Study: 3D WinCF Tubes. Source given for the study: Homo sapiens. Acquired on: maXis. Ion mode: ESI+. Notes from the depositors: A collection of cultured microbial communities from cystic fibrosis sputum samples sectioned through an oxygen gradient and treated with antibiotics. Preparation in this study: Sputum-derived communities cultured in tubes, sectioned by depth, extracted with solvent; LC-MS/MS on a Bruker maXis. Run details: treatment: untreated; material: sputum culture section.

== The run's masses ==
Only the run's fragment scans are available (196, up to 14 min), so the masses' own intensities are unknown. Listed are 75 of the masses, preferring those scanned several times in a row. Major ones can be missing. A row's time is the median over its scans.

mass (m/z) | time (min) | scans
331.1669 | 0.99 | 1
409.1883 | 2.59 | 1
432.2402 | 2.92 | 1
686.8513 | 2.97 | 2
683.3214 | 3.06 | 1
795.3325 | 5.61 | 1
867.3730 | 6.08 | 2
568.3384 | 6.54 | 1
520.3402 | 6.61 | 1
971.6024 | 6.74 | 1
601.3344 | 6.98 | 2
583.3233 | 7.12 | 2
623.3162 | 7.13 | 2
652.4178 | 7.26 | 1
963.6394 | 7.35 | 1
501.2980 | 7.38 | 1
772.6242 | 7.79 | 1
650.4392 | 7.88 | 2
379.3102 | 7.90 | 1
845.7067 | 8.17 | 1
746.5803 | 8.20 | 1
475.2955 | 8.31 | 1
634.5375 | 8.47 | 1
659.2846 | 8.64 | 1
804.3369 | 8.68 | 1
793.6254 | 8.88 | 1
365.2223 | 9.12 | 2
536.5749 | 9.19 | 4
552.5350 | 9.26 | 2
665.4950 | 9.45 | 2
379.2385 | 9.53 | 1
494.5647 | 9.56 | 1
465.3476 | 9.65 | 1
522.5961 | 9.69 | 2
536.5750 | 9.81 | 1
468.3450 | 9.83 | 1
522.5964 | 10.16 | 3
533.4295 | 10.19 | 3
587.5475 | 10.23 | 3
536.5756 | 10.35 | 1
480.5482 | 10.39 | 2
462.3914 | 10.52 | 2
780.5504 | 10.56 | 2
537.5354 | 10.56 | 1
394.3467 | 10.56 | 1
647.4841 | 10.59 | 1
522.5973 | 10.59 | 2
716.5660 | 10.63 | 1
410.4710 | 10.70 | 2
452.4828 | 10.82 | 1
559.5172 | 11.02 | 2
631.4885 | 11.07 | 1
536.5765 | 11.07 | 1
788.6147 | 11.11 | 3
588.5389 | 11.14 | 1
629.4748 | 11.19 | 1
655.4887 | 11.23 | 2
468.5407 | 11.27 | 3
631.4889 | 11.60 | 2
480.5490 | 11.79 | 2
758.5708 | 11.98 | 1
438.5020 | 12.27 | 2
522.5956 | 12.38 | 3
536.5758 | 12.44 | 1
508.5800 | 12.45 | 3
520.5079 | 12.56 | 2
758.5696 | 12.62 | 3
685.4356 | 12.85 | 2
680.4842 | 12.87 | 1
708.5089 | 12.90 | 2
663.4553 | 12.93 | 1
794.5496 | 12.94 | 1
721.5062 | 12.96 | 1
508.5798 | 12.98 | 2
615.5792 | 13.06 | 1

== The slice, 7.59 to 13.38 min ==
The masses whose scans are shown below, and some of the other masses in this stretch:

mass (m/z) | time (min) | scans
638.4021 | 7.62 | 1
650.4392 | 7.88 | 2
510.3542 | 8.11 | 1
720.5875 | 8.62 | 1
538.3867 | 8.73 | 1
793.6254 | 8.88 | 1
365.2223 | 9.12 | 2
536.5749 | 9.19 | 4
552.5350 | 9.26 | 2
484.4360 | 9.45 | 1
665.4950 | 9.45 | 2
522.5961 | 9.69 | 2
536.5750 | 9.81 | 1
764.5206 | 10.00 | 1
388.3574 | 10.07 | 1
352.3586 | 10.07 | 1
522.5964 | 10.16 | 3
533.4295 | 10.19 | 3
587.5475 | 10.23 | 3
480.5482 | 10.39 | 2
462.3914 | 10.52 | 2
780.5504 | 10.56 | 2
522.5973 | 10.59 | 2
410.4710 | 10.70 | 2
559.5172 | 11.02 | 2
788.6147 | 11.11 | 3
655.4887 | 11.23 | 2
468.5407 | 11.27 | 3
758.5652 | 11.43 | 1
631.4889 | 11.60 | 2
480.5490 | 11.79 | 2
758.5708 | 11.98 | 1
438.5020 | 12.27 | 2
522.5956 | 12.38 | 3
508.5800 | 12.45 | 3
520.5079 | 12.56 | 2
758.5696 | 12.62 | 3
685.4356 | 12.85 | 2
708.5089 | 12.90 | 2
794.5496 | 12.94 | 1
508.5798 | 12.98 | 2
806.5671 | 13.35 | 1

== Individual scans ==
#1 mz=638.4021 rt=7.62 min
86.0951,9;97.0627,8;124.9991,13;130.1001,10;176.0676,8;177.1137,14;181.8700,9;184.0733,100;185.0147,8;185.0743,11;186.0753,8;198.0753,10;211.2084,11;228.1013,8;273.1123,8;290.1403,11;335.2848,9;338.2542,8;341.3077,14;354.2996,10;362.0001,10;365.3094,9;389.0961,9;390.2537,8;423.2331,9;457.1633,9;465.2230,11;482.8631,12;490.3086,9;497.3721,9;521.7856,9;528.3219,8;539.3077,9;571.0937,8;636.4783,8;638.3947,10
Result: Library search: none. Ranked ion formulas (unconfirmed): C31H61NO10P+, score 0.09. Low-mass fragments fit 86.0951 C5H12N+.

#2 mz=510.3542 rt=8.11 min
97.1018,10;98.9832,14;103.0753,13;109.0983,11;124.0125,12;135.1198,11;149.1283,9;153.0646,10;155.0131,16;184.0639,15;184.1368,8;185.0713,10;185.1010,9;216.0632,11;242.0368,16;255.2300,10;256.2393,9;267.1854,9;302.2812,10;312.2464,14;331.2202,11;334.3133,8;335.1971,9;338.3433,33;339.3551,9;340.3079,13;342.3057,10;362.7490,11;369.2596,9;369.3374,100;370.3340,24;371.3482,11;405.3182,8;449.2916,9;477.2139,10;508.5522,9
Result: Level 3: LPE 20:0 | C25H52NO7P | [M+H]+.
Fragment ions:
- m/z 97.1018 C7H13+
- m/z 98.9832 H4O4P+
- m/z 103.0753 C5H11O2+
- m/z 255.2300 C16H31O2+
- m/z 335.1971 C16H32O5P+ loss of C9H21NO2
- m/z 338.3433 C22H44NO+ loss of C3H9O6P
- m/z 369.3374 C23H45O3+ loss of C2H8NO4P
- m/z 371.3482 C23H47O3+ loss of C2H6NO4P

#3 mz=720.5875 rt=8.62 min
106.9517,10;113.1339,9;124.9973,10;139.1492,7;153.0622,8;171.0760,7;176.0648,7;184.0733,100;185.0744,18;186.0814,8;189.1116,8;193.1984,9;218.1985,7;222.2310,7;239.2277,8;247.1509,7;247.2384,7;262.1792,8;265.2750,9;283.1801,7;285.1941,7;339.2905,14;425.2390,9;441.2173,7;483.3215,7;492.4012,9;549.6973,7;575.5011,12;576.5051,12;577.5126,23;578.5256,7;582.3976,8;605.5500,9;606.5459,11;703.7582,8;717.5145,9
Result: [M+H]+ of PC O-32:0, C40H82NO7P (rule-based lipid annotation).
Fragment ions:
- m/z 106.9517 CO4P+
- m/z 171.0760 C5H16O4P+
- m/z 189.1116 C9H17O4+
- m/z 262.1792 C16H24NO2+
- m/z 575.5011 C37H67O4+
- m/z 576.5051 C33H71NO4P+ loss of C7H12O3
- m/z 578.5256 C33H73NO4P+ loss of C7H10O3
- m/z 605.5500 C39H73O4+
- m/z 606.5459 C38H72NO4+

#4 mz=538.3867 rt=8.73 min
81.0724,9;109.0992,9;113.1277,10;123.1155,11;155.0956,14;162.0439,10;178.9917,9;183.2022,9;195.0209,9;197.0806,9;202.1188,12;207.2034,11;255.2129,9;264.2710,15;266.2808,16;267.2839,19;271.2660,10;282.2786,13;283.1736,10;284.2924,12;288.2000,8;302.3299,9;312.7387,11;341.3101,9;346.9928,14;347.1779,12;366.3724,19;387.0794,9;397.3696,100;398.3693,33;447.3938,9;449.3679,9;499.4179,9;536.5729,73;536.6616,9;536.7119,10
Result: LPE 22:0, C27H56NO7P, [M+H]+; lysophosphatidylethanolamine by its class-specific fragments.
Fragment ions:
- m/z 123.1155 C9H15+
- m/z 197.0806 C10H13O4+
- m/z 282.2786 C18H36NO+
- m/z 284.2924 C18H38NO+
- m/z 366.3724 C24H48NO+ loss of C3H9O6P
- m/z 397.3696 C25H49O3+ loss of C2H8NO4P
- m/z 447.3938 C26H56O3P+ loss of CHNO4

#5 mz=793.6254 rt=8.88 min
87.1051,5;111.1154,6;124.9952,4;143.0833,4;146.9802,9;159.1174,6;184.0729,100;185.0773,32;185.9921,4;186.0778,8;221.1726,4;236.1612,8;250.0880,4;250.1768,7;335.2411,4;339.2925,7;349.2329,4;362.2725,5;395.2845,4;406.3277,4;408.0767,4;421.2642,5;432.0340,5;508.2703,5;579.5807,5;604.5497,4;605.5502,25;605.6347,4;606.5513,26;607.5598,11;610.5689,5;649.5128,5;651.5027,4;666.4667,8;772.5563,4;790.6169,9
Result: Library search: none. No formula scored well. Low-mass fragments fit 159.1174 C12H15+, 111.1154 C8H15+.

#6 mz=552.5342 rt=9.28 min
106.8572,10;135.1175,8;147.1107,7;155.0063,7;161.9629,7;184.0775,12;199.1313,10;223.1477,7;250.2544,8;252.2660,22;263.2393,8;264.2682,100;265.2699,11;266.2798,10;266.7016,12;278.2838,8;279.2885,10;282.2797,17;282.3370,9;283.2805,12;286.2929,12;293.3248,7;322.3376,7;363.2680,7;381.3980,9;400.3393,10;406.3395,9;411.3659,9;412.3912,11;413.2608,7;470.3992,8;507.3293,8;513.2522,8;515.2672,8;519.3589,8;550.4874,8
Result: The fragments point to ceramide: Cer 18:1;O2/17:0, C35H69NO3, [M+H]+.
Fragment ions:
- m/z 135.1175 C10H15+
- m/z 199.1313 C11H19O3+
- m/z 252.2660 C17H34N+
- m/z 264.2682 C18H34N+
- m/z 278.2838 C19H36N+
- m/z 282.2797 C18H36NO+

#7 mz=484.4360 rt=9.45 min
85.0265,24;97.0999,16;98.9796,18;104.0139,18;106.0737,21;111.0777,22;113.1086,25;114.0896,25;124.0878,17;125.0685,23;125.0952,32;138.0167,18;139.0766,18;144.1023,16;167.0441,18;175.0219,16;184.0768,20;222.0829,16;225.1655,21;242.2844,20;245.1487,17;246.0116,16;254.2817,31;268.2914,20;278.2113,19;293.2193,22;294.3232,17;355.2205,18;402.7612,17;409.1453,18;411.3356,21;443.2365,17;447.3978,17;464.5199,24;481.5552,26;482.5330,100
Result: Tentative composition C29H58NO4+. Much of the strong signal is not assigned to this ion.

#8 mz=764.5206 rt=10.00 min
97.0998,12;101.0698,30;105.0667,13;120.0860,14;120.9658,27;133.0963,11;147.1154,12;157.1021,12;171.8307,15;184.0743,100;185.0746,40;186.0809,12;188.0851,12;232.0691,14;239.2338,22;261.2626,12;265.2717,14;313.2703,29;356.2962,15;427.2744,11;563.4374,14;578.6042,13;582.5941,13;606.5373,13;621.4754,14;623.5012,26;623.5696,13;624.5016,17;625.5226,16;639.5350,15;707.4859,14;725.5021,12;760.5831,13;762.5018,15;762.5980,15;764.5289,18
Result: Tentative composition C43H75NO8P+.

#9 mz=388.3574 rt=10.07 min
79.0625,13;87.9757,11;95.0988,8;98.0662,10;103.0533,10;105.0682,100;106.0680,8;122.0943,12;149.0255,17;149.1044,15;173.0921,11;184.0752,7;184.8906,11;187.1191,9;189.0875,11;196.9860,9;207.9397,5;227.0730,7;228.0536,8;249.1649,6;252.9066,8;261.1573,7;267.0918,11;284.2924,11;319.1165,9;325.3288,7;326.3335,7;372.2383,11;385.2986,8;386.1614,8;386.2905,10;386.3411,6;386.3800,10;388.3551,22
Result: C26H46NO+; most likely C26H45NO as [M+H]+. No structure assigned.

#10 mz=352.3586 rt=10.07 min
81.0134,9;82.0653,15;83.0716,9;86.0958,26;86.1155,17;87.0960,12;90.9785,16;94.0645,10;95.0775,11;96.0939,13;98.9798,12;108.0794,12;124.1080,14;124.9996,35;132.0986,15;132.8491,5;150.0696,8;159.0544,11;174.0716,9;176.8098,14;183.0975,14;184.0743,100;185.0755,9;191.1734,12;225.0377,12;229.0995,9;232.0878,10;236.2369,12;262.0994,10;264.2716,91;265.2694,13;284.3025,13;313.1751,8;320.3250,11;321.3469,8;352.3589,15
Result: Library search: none. No formula scored well. Low-mass fragments fit 86.0958 C5H12N+, 82.0653 C5H8N+.

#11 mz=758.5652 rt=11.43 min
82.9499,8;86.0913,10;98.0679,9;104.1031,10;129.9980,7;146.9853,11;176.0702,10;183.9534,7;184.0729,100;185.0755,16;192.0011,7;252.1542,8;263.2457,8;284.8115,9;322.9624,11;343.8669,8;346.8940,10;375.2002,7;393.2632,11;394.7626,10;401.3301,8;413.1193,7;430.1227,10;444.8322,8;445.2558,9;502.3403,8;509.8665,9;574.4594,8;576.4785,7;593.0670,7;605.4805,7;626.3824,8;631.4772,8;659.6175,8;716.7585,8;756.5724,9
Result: Likely the lipid PC 34:2 (C42H80NO8P, [M+H]+). (p = 0.75).
Fragment ions:
- m/z 176.0702 C10H10NO2+
- m/z 393.2632 C23H37O5+
- m/z 574.4594 C32H65NO5P+ loss of C10H16O3
- m/z 631.4772 C39H68O4P+

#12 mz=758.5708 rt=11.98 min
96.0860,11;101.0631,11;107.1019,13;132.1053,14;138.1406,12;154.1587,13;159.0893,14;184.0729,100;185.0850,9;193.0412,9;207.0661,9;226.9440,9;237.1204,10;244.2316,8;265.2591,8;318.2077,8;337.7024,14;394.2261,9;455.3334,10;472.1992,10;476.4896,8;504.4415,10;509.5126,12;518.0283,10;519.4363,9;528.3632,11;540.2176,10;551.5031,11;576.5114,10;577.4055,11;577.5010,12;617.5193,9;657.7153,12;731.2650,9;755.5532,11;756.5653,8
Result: Level 3: PC 34:2 | C42H80NO8P | [M+H]+.
Fragment ions:
- m/z 154.1587 C10H20N+
- m/z 207.0661 C11H11O4+
- m/z 318.2077 C19H28NO3+
- m/z 504.4415 C32H58NO3+
- m/z 519.4363 C33H59O4+
- m/z 528.3632 C25H55NO8P+
- m/z 551.5031 C35H67O4+

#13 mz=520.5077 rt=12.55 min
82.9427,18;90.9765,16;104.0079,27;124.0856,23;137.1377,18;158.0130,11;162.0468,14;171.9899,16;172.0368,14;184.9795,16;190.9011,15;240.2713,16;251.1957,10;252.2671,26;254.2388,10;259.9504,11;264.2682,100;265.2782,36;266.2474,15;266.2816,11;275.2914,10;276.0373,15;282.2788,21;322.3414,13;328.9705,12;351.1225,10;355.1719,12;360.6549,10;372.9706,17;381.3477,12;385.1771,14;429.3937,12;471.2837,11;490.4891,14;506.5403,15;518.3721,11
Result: Cer 18:1;O2/16:0, C34H67NO3, [M+H-H2O]+; ceramide by its class-specific fragments.
Fragment ions:
- m/z 252.2671 C17H34N+
- m/z 264.2682 C18H34N+
- m/z 266.2474 C17H32NO+
- m/z 282.2788 C18H36NO+

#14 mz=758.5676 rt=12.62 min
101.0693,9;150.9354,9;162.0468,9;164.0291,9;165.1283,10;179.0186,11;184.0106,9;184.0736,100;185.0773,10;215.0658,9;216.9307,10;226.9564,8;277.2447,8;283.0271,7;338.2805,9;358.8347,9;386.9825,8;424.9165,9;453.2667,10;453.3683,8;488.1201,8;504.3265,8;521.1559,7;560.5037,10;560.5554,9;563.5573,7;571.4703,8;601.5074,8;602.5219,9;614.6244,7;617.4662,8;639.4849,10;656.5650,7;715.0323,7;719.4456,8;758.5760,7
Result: Lipid: PC 34:2 (C42H80NO8P, [M+H]+).
Fragment ions:
- m/z 165.1283 C11H17O+
- m/z 215.0658 C6H16O6P+
- m/z 453.3683 C24H54O5P+
- m/z 560.5037 C36H66NO3+ loss of C6H15O5P
- m/z 563.5573 C41H71+
- m/z 602.5219 C35H73NO4P+ loss of C7H8O4

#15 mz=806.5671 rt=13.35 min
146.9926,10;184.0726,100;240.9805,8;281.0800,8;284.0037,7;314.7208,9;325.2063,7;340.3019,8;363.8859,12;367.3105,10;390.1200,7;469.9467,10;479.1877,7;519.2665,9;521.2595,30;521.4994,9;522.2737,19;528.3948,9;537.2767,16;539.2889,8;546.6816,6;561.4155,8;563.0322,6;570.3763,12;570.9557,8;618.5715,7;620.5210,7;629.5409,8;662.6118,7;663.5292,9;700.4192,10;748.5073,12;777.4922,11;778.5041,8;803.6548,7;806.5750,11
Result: Level 3: PC 38:6 | C46H80NO8P | [M+H]+. Only the total of carbons and double bonds is known.
Fragment ions:
- m/z 281.0800 C17H13O4+
- m/z 806.5750 precursor

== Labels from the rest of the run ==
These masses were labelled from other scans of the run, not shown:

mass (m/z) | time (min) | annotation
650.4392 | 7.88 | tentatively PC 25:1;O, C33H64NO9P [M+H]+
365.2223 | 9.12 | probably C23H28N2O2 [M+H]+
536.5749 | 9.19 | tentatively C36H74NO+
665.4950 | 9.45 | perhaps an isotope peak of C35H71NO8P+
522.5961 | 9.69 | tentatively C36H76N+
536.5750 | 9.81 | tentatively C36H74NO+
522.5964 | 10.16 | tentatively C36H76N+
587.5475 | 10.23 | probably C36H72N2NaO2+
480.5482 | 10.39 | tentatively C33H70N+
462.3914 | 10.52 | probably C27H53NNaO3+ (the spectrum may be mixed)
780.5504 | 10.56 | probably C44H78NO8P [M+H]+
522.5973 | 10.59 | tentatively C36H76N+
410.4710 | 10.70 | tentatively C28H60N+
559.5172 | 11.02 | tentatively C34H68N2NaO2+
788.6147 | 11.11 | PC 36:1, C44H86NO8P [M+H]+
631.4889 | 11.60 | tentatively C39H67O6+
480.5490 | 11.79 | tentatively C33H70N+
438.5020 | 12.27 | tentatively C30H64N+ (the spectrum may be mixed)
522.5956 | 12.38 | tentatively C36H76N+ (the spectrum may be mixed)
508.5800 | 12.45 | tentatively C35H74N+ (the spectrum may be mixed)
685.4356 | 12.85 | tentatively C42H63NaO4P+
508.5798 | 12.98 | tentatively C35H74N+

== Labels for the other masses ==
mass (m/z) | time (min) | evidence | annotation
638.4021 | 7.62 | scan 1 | no label
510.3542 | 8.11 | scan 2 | LPE 20:0, C25H52NO7P [M+H]+
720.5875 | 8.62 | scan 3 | PC O-32:0, C40H82NO7P [M+H]+
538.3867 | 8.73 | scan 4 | LPE 22:0, C27H56NO7P [M+H]+
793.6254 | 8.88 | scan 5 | no label
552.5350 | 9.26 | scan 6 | Cer 18:1;O2/17:0, C35H69NO3 [M+H]+
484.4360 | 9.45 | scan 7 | tentatively C29H58NO4+ (the spectrum may be mixed)
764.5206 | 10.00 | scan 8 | tentatively C43H75NO8P+
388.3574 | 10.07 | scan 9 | probably C26H45NO [M+H]+
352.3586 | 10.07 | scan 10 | no label
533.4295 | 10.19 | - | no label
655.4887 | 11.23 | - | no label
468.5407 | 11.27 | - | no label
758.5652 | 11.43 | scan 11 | likely PC 34:2, C42H80NO8P [M+H]+
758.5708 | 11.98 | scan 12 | PC 34:2, C42H80NO8P [M+H]+
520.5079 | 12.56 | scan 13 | Cer 18:1;O2/16:0, C34H67NO3 [M+H-H2O]+
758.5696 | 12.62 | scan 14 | PC 34:2, C42H80NO8P [M+H]+
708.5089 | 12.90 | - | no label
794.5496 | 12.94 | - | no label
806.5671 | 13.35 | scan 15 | PC 38:6, C46H80NO8P [M+H]+